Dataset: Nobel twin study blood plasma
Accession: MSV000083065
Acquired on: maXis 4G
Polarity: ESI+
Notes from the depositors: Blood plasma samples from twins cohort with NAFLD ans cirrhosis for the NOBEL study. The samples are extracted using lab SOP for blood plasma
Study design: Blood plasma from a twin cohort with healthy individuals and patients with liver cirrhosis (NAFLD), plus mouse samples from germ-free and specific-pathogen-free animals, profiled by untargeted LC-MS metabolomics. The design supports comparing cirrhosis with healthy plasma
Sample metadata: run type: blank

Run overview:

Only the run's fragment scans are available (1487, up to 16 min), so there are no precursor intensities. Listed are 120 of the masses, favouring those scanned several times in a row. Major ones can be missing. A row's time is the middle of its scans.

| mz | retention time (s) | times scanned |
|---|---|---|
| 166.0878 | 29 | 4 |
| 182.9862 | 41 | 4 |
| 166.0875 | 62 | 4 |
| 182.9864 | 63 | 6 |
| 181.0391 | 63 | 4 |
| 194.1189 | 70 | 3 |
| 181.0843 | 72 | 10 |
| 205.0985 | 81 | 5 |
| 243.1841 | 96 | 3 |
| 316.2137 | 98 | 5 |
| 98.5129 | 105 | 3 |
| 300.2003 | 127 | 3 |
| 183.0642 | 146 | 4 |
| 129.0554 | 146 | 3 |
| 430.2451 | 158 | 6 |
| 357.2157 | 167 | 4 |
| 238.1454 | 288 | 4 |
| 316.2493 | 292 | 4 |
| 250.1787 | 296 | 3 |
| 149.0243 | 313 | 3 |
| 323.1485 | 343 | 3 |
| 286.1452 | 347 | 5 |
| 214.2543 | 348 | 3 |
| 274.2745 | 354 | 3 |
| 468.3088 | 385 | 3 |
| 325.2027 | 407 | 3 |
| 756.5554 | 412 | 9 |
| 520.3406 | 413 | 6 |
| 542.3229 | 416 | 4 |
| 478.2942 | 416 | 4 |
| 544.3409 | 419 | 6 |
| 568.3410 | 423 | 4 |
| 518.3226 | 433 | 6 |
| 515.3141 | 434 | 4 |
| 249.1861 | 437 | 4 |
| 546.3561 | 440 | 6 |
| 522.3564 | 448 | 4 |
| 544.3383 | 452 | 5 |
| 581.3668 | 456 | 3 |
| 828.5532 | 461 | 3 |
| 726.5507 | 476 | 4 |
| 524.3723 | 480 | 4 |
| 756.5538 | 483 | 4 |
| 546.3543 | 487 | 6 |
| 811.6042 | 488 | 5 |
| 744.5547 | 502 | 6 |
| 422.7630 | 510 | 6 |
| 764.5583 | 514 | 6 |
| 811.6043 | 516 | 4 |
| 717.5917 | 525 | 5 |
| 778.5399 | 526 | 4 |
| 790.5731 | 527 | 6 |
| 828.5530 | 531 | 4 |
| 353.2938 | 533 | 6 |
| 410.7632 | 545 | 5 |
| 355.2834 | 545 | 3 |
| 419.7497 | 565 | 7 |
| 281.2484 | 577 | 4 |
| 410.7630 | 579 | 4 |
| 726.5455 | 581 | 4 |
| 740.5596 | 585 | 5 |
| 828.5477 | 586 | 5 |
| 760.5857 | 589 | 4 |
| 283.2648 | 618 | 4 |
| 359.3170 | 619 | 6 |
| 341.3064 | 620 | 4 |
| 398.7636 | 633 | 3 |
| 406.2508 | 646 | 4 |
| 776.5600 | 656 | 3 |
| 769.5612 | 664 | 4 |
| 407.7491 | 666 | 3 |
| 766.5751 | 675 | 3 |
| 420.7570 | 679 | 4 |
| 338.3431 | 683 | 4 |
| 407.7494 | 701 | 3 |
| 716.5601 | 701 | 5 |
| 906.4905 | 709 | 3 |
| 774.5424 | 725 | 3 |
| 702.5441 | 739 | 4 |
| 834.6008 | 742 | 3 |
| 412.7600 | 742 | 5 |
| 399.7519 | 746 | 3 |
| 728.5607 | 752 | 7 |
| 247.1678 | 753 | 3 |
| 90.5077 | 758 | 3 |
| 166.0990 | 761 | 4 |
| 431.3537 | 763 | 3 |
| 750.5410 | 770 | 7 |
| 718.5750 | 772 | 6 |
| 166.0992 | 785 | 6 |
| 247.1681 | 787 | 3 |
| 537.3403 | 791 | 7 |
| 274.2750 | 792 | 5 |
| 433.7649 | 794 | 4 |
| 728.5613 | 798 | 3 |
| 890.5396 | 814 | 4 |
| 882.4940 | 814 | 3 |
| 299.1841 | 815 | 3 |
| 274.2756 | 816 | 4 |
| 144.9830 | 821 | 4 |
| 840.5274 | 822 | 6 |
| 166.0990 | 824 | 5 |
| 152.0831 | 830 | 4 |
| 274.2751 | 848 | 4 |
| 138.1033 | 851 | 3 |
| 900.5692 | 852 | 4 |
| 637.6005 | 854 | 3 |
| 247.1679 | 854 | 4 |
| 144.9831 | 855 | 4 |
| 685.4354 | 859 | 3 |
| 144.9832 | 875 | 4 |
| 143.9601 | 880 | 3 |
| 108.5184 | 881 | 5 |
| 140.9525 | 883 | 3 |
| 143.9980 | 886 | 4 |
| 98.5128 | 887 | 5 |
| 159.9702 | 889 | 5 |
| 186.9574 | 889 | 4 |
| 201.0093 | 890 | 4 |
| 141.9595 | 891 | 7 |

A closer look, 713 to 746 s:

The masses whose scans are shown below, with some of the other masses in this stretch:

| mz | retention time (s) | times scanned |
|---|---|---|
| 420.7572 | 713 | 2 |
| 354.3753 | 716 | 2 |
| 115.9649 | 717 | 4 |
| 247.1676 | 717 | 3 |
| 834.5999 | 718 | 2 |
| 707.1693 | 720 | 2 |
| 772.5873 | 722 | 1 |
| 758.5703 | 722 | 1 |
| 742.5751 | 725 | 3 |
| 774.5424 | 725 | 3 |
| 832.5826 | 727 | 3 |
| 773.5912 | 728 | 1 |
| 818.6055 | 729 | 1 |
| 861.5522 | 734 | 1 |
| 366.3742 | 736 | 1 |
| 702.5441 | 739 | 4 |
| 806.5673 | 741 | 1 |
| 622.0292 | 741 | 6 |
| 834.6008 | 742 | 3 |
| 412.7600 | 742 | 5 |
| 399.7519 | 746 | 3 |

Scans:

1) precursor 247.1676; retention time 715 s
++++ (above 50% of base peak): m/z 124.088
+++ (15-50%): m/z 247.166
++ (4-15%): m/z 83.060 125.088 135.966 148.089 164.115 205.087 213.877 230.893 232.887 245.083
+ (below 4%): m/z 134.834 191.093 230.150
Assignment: The ion is C12H19N6+. A better scan would help confirm this.

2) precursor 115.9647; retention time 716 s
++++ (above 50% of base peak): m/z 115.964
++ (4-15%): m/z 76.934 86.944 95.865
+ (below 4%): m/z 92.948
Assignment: Reads as inorganic or metal-containing ion.

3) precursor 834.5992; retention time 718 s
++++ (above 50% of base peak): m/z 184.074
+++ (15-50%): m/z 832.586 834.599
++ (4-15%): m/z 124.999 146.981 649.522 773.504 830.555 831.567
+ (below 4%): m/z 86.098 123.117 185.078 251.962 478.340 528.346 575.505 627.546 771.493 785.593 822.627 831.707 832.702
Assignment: The ion is C48H85NO8P+.

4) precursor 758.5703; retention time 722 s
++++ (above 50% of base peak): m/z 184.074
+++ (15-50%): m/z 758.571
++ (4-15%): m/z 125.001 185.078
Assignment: The ion is C42H81NO8P+. A better scan would help confirm this.

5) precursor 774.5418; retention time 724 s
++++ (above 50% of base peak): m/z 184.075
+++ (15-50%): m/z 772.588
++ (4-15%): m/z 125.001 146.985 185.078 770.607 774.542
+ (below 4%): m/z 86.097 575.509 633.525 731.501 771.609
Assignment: Peaks explained: 184.075 C12H10NO+, 146.985 C4H4O4P+. Best ion formula, uncertain: C45H77NO7P+.

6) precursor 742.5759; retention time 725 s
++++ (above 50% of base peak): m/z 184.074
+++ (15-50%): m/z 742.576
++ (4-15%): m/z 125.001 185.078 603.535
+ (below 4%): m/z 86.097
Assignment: Fragment formulas: 603.535 C39H71O4+, 125.001 C2H6O4P+. [M+H]+ of PC O-34:3, C42H80NO7P (rule-based lipid annotation).

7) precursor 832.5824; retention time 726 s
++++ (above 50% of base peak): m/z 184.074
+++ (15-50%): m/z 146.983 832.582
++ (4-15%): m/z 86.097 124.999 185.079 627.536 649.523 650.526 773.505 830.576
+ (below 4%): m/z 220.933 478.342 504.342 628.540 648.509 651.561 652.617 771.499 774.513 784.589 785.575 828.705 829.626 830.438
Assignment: Best ion formula, uncertain: C46H84NNaO8P+. Class: Glycerophospholipids.

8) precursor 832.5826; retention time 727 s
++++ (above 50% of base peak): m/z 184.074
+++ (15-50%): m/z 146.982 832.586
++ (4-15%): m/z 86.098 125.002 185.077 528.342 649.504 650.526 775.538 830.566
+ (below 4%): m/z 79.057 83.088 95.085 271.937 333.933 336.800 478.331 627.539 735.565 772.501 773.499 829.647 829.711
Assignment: Assigned ions: 650.526 C39H73NO4P+, 528.342 C28H51NO6P+, 184.074 C5H15NO4P+. Ion C48H83NO8P+, likely [M+H]+ of C48H82NO8P; structure open. Class: Glycerophospholipids.

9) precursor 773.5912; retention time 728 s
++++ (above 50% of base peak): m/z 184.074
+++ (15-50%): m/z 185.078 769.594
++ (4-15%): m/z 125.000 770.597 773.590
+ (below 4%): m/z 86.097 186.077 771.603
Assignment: The ion is C43H83NO8P+. The selected precursor is its M+1 isotope peak.

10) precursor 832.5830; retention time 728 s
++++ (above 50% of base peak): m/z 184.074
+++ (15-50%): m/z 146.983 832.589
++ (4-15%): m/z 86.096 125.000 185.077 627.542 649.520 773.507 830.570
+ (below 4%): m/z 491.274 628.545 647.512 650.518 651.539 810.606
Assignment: Assigned product ions: 184.074 C5H15NO4P+, 86.096 C5H12N+. Ion C48H83NO8P+, likely [M+H]+ of C48H82NO8P; structure open. Class: Glycerophospholipids.

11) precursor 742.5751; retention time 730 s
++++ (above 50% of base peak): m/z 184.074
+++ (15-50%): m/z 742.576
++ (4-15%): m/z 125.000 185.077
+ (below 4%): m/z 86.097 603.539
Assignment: Lipid: PC O-34:3 (C42H80NO7P, [M+H]+).

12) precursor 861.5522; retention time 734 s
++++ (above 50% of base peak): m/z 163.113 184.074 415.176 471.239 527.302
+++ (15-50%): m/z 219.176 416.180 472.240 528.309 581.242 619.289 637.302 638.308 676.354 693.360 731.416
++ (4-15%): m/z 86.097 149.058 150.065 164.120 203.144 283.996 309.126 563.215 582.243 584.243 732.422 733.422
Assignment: Fragments with one fitting formula: 163.113 C11H15O+, 86.097 C5H12N+.

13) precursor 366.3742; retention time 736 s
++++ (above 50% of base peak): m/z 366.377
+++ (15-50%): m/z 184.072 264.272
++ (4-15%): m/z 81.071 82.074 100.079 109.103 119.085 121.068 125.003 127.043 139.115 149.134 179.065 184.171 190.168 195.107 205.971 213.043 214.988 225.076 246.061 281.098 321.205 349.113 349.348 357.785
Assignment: Neutral losses: NH3 to 349.348. Fragments with one fitting formula: 119.085 C9H11+.

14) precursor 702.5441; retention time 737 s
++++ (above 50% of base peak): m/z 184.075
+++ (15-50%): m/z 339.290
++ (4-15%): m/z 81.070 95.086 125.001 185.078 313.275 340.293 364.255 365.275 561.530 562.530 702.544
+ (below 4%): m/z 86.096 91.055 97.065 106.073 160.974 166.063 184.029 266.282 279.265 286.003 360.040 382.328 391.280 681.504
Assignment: Assigned product ions: 339.290 C21H39O3+, 313.275 C19H37O3+, 184.075 C12H10NO+, 81.070 C6H9+. The ion is C39H77NO7P+.

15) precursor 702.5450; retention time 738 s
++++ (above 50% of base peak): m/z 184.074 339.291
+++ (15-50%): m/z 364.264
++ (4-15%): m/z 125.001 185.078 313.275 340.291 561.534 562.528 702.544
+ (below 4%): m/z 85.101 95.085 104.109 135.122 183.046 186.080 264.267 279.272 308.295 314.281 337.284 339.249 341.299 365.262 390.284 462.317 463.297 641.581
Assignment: Fragment formulas: 364.264 C25H34NO+, 184.074 C5H15NO4P+. The ion is C39H77NO7P+. Class: Glycerophospholipids.

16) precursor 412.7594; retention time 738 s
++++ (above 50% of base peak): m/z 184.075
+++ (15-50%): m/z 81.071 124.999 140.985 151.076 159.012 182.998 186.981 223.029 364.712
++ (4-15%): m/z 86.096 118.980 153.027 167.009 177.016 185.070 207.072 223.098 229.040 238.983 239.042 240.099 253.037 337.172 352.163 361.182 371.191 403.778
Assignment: Fragments with one fitting formula: 151.076 C9H11O2+, 86.096 C5H12N+.

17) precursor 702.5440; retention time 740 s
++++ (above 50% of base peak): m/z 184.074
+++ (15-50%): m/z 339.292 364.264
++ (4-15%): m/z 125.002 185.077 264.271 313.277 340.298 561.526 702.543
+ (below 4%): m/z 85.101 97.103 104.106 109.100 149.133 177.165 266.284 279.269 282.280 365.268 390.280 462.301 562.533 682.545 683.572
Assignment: Fragment formulas: 561.526 C37H69O3+, 364.264 C25H34NO+, 184.074 C5H15NO4P+. The ion is C39H77NO7P+. Class: Glycerophospholipids.

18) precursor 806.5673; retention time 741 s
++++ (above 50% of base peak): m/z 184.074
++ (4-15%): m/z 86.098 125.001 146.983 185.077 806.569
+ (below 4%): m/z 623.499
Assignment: The ion is C46H81NO8P+. A better scan would help confirm this.

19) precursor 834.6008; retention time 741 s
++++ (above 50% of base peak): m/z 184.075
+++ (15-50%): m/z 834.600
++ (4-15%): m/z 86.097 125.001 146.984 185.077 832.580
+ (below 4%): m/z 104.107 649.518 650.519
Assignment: Peaks explained: 184.075 C12H10NO+, 146.984 C4H4O4P+, 86.097 C5H12N+. [M+H]+ of PC 40:6, C48H84NO8P.

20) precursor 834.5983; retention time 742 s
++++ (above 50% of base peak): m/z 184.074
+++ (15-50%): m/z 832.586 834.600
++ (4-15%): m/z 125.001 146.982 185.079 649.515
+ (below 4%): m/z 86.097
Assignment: The ion is C48H85NO8P+. A better scan would help confirm this.

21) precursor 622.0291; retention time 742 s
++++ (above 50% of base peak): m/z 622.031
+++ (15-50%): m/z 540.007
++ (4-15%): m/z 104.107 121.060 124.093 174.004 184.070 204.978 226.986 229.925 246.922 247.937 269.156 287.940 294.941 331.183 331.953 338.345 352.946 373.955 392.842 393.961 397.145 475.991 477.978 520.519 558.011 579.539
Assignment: Neutral losses: CH2O2 + H2O to 558.011. Fragments with one fitting formula: 104.107 C5H14NO+.

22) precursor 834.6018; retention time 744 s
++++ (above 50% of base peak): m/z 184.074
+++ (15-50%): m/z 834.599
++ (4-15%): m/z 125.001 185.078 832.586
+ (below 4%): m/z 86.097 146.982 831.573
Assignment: [M+H]+ of PC 40:6, C48H84NO8P.

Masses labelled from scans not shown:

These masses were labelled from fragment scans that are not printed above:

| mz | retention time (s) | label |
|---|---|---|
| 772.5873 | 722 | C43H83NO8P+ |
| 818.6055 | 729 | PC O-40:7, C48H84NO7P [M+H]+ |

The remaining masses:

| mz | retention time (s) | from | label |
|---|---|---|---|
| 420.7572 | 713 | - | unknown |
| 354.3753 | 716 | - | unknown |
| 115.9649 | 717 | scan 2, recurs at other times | probably an inorganic or metal-containing ion (perhaps background, or a peak's tail) |
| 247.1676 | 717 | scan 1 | probably C12H19N6+ |
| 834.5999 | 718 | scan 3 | probably C48H85NO8P+ |
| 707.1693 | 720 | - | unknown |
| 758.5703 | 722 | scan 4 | probably C42H81NO8P+ |
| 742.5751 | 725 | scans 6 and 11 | PC O-34:3, C42H80NO7P [M+H]+ |
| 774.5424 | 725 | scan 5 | tentatively C45H77NO7P+ |
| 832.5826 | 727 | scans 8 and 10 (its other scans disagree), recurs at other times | probably C48H82NO8P [M+H]+ (perhaps background, or a peak's tail) |
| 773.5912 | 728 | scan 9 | perhaps an isotope peak of C43H83NO8P+ |
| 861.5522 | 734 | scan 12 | unknown |
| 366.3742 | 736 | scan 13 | unknown |
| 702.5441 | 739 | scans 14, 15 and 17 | C39H77NO7P+ |
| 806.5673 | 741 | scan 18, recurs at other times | probably C46H81NO8P+ (perhaps background, or a peak's tail) |
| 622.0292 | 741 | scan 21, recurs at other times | unknown (perhaps background, or a peak's tail) |
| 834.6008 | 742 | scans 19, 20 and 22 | PC 40:6, C48H84NO8P [M+H]+ |
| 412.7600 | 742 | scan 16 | unknown |
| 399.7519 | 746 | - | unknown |